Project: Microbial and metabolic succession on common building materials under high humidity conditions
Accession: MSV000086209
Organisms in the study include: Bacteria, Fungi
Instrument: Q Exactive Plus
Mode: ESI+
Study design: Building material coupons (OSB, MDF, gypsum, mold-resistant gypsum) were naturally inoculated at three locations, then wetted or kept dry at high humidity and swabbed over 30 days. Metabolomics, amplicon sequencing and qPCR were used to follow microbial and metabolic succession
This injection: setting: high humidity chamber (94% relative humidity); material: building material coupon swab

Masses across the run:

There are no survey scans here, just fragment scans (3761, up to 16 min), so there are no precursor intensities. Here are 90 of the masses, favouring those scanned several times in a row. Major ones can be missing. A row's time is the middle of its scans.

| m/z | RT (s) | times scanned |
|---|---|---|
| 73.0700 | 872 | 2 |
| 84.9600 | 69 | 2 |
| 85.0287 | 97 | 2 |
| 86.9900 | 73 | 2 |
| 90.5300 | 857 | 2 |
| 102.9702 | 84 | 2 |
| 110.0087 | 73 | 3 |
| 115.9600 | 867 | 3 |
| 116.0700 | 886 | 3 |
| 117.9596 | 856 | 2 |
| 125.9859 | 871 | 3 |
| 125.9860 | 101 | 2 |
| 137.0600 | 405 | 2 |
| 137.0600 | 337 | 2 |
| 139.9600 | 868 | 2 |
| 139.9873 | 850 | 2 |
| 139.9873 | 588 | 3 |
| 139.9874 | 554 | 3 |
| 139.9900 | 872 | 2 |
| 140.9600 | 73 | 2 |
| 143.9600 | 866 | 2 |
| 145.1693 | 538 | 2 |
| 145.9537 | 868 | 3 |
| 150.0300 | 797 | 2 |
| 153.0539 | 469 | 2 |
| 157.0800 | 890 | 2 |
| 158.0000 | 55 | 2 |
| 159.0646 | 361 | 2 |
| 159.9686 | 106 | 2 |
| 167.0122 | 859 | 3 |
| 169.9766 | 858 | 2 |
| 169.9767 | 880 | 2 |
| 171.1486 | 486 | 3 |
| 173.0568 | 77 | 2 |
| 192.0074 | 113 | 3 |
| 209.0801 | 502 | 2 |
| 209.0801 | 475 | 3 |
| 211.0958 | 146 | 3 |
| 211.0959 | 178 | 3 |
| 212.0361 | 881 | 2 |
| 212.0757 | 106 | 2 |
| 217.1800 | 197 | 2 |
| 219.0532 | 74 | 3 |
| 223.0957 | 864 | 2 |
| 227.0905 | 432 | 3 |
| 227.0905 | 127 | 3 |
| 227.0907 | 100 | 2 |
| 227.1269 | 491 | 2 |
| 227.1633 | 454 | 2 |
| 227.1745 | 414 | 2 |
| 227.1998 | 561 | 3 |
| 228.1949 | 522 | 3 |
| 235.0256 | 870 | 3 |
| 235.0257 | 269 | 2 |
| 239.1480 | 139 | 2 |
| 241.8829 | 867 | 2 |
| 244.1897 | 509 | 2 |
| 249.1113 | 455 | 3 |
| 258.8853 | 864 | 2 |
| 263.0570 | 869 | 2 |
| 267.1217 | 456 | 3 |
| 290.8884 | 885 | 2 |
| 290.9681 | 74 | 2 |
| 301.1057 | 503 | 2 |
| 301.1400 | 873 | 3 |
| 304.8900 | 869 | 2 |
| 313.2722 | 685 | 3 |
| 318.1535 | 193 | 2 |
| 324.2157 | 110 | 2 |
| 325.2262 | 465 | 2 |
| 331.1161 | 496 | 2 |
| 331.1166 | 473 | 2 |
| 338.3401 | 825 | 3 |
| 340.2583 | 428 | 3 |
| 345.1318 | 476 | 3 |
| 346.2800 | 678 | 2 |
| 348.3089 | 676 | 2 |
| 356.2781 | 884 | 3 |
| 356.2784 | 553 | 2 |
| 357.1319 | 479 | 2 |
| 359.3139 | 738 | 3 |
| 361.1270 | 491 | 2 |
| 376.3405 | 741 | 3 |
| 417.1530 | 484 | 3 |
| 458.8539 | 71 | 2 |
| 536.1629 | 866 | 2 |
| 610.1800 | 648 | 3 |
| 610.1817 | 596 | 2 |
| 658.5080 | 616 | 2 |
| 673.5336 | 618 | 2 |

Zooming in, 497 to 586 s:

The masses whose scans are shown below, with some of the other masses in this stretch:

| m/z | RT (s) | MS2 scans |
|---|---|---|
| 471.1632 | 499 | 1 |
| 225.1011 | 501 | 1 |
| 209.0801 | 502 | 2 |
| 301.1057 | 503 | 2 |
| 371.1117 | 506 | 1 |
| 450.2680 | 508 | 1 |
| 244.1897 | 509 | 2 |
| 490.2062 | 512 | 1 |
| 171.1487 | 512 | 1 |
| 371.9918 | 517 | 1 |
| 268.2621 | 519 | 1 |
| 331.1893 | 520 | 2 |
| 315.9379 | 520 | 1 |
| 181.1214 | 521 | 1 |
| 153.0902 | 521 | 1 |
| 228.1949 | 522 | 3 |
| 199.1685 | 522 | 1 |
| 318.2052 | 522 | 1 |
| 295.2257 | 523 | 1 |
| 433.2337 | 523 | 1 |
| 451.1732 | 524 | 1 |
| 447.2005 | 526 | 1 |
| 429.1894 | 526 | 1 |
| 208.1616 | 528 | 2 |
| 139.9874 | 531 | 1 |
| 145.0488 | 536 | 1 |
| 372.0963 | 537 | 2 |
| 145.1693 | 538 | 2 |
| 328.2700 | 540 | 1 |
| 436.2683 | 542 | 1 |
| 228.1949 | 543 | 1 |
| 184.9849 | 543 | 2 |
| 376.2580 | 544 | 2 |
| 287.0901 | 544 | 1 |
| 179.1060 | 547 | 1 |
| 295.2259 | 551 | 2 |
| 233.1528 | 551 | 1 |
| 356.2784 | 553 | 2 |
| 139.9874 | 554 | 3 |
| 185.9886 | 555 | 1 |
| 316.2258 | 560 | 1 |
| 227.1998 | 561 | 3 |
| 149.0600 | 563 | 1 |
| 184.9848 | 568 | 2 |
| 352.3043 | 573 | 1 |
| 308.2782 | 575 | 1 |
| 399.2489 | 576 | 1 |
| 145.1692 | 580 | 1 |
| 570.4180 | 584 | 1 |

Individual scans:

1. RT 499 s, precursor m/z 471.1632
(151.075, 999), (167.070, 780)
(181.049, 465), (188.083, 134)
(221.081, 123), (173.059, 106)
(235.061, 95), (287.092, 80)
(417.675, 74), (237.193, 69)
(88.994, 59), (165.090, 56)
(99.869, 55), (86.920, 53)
Tentative composition C25H27O9+. Confidence 0.81.
Annotated peaks:
- 151.075 C9H11O2+
- 165.090 C10H13O2+
- 167.070 C9H11O3+
- 173.059 C11H9O2+
- 181.049 C9H9O4+
- 188.083 C12H12O2+•
- 221.081 C12H13O4+
- 287.092 C16H15O5+

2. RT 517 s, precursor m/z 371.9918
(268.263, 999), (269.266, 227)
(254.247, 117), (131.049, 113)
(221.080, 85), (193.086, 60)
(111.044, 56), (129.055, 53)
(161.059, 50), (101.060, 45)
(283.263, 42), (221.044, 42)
Low-mass fragments fit 129.055 C6H9O3+, 111.044 C6H7O2+.

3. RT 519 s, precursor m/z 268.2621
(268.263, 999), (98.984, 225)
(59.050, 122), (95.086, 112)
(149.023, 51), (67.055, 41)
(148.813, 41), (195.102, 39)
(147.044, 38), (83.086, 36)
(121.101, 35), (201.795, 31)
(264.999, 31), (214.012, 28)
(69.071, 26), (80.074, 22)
Tentative composition C17H34NO+.

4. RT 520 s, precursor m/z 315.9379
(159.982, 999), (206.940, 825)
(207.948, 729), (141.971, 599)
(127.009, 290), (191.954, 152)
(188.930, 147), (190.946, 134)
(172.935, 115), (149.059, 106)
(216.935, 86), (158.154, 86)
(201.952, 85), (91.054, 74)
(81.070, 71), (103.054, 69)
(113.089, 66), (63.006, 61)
Likely inorganic or metal-containing ion. Confidence 0.80.

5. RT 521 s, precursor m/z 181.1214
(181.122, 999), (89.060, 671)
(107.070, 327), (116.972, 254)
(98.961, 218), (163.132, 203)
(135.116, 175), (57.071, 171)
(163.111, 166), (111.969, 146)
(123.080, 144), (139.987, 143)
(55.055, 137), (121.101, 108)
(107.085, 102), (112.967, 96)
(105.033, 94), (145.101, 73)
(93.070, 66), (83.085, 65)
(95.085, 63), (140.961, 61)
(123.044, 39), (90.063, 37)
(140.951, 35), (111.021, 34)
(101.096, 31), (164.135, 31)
C11H17O2+; most likely C11H16O2 as [M+H]+. No structure assigned. Confidence 0.81.
Candidates for C11H16O2 [M+H]+, with the chance of each:
- Dihydroactinidiolide, CC1(C)CCCC2(C)OC(=O)C=C12: 0.06
- CC1=C(C)C2(C)CC(=O)OC2(C)C1: 0.05
- other: 0.89
Annotated peaks:
- 55.055 C4H7+
- 57.071 C4H9+
- 83.085 C6H11+ loss of C5H6O2
- 93.070 C7H9+ loss of C4H8O2
- 95.085 C7H11+ loss of C4H6O2
- 101.096 C6H13O+ loss of C5H4O
- 107.085 C8H11+ loss of C3H6O2
- 121.101 C9H13+ loss of C2H4O2
- 123.044 C7H7O2+ loss of C4H10
- 123.080 C8H11O+ loss of C3H6O
- 135.116 C10H15+ loss of CH2O2
- 145.101 C11H13+ loss of 2 H2O
- 163.111 C11H15O+ loss of H2O
- 181.122 C11H17O2+ (precursor)

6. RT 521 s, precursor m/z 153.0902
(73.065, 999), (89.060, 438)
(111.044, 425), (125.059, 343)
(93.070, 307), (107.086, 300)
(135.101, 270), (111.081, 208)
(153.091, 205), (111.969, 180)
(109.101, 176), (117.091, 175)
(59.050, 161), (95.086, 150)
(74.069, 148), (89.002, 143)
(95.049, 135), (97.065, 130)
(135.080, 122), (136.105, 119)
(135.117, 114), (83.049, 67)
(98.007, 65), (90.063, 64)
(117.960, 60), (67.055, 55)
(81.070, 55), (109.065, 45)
C9H13O2+; most likely C9H12O2 as [M+H]+. No structure assigned. Confidence 0.76.
Annotated peaks:
- 59.050 C3H7O+ loss of C6H6O
- 67.055 C5H7+ loss of C4H6O2
- 73.065 C4H9O+ loss of C5H4O
- 81.070 C6H9+ loss of C3H4O2
- 83.049 C5H7O+ loss of C4H6O
- 93.070 C7H9+ loss of C2H4O2
- 95.049 C6H7O+ loss of C3H6O
- 95.086 C7H11+ loss of C2H2O2
- 97.065 C6H9O+ loss of C3H4O
- 107.086 C8H11+ loss of CH2O2
- 109.065 C7H9O+ loss of C2H4O
- 109.101 C8H13+ loss of CO2
- 111.044 C6H7O2+ loss of C3H6
- 111.081 C7H11O+ loss of C2H2O
- 125.059 C7H9O2+ loss of C2H4
- 135.080 C9H11O+ loss of H2O
- 153.091 C9H13O2+ (precursor)

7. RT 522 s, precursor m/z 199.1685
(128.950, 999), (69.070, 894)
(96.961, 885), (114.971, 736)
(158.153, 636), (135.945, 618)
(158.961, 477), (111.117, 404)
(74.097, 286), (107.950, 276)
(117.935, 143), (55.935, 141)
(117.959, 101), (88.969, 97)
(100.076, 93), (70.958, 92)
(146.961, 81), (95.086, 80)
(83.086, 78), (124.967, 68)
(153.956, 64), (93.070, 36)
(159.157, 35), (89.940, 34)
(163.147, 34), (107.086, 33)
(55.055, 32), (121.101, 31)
C12H23O2+; most likely C12H22O2 as [M+H]+. No structure assigned. Much of the strong signal is not assigned to this ion.

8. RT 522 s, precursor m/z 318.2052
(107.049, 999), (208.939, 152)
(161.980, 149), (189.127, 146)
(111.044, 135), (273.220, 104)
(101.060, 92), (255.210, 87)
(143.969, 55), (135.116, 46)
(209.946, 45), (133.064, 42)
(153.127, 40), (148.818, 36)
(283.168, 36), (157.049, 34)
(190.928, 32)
[M+NH4]+ of C19H24O3; best candidate, uncertain: Centrolobol, Oc1ccc(CCCCC(O)CCc2ccc(O)cc2)cc1. Confidence 0.64.
Candidates for C19H24O3 [M+NH4]+, with the chance of each:
- Centrolobol, Oc1ccc(CCCCC(O)CCc2ccc(O)cc2)cc1: 0.64
- other: 0.36
Annotated peaks:
- 101.060 C5H9O2+
- 107.049 C7H7O+
- 111.044 C6H7O2+
- 133.064 C9H9O+
- 135.116 C10H15+
- 153.127 C10H17O+
- 189.127 C13H17O+

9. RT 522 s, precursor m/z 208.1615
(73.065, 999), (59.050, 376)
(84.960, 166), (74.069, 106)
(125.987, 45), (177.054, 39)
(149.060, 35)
C10H23O4+; most likely C10H22O4 as [M+H]+. No structure assigned. Confidence 0.93. Class: Organooxygen compounds. What was isolated is the M+1 isotope of that ion.

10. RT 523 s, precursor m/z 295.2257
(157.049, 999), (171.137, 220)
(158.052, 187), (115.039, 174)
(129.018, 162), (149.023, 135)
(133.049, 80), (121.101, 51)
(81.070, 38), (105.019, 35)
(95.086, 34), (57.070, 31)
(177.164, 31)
Ion formula C18H31O3+; adduct and structure open. A better scan would help confirm this. Much of the strong signal is not assigned to this ion.

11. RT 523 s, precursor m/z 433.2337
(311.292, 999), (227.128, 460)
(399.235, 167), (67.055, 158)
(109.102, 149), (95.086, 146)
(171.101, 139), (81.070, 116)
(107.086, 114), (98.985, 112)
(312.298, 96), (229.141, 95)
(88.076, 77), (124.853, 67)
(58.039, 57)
Low-mass fragments fit 109.102 C8H13+, 107.086 C8H11+, 95.086 C7H11+, 88.076 C4H10NO+, 81.070 C6H9+, 67.055 C5H7+.

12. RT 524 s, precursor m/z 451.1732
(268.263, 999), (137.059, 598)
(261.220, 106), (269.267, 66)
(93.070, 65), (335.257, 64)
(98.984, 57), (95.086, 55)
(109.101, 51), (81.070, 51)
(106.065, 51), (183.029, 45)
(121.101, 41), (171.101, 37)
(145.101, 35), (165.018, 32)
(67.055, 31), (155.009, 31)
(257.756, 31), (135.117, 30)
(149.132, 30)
Ion formula C26H27O7+; adduct and structure open. A better scan would help confirm this. Much of the strong signal is not assigned to this ion.

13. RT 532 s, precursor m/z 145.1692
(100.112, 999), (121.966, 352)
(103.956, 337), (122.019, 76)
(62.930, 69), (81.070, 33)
C8H21N2+; most likely C8H20N2 as [M+H]+. No structure assigned. Confidence 0.89. Class: Organonitrogen compounds.
Candidates for C8H20N2 [M+H]+, with the chance of each:
- N,N'-diethylbutane-1,4-diamine, CCNCCCCNCC: 0.32
- other: 0.68
Annotated peaks:
- 100.112 C6H14N+ loss of C2H7N

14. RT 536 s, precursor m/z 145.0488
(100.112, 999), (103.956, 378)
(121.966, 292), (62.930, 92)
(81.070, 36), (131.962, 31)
Tentative composition C6H9O4+. This spectrum alone may not be enough to confirm it. Much of the strong signal is not assigned to this ion.

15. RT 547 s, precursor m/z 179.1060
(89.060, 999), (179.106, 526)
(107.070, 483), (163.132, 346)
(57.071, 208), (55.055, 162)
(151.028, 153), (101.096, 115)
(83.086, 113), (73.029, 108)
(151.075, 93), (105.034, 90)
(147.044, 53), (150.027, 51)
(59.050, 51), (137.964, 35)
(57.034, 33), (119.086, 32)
C11H15O2+; most likely C11H14O2 as [M+H]+. No structure assigned. Confidence 0.83.
Annotated peaks:
- 55.055 C4H7+
- 57.071 C4H9+
- 59.050 C3H7O+
- 73.029 C3H5O2+
- 83.086 C6H11+ loss of C5H4O2
- 105.034 C7H5O+ loss of C4H10O
- 151.075 C9H11O2+ loss of C2H4
- 179.106 C11H15O2+ (precursor)

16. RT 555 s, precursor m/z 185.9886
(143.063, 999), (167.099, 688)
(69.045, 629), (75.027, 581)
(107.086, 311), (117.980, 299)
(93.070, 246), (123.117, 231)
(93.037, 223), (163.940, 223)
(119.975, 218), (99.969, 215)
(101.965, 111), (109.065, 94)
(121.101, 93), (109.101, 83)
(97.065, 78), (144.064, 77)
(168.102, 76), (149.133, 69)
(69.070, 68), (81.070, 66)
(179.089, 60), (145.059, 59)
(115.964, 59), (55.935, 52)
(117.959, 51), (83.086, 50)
No annotation.

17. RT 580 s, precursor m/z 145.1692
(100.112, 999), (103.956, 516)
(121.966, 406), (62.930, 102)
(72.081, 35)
C8H21N2+; most likely C8H20N2 as [M+H]+. No structure assigned. Much of the strong signal is not assigned to this ion.

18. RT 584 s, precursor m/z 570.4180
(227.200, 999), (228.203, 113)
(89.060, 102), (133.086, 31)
Likely CCCCCCCCCCCC(=O)OCCOCCOCCOCCOCCOCCOCCOCCO or a close isomer (C28H56O10, [M+NH4]+). Confidence 0.76. Class: Fatty Acyls.
Annotated peaks:
- 89.060 C4H9O2+
- 227.200 C14H27O2+

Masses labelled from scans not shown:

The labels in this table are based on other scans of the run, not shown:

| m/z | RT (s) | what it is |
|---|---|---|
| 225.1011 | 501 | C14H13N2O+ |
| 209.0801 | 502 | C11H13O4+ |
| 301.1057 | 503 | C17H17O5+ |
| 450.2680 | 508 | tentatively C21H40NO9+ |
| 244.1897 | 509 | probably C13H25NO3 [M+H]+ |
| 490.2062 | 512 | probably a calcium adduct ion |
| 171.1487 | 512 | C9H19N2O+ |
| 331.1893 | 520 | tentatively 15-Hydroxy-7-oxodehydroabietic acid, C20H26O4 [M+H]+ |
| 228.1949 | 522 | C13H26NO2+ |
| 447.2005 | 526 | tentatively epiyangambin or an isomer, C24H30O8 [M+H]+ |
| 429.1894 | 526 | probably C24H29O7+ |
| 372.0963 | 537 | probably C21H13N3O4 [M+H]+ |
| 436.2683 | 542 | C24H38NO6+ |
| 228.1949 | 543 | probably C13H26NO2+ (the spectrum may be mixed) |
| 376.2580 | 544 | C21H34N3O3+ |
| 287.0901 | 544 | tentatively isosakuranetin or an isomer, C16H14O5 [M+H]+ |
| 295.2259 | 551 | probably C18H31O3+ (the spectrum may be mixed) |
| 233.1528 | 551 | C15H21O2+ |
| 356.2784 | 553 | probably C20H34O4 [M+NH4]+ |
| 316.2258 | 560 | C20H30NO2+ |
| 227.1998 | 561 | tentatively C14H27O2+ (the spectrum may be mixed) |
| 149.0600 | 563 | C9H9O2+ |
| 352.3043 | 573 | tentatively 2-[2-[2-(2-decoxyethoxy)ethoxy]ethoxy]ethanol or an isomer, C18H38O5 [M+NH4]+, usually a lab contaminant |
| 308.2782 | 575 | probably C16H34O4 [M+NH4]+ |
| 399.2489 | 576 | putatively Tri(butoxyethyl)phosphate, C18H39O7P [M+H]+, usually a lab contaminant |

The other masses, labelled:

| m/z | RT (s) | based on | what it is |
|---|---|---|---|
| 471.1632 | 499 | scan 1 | tentatively C25H27O9+ |
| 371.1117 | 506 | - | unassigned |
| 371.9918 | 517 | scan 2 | unassigned |
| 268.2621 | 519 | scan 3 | tentatively C17H34NO+ |
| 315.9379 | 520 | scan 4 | probably an inorganic or metal-containing ion |
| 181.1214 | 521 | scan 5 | probably C11H16O2 [M+H]+ |
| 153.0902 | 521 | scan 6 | probably C9H12O2 [M+H]+ |
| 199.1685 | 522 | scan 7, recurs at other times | probably C12H22O2 [M+H]+ (the spectrum may be mixed) (perhaps background, or a peak's tail) |
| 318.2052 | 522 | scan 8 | tentatively Centrolobol, C19H24O3 [M+NH4]+ |
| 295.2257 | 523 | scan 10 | probably C18H31O3+ (the spectrum may be mixed) |
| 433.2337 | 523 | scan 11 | unassigned |
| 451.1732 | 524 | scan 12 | probably C26H27O7+ (the spectrum may be mixed) |
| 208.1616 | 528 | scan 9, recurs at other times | perhaps an isotope peak of C10H23O4+ (perhaps background, or a peak's tail) |
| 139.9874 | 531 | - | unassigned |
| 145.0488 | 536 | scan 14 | tentatively C6H9O4+ (the spectrum may be mixed) |
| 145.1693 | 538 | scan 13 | probably C8H20N2 [M+H]+ |
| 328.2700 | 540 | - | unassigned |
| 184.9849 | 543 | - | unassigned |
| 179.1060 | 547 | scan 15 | probably C11H14O2 [M+H]+ |
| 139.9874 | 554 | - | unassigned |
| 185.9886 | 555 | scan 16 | unassigned |
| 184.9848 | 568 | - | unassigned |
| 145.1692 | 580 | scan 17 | probably C8H20N2 [M+H]+ (the spectrum may be mixed) |
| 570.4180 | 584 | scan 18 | likely CCCCCCCCCCCC(=O)OCCOCCOCCOCCOCCOCCOCCOCCO or an isomer, C28H56O10 [M+NH4]+, usually a lab contaminant |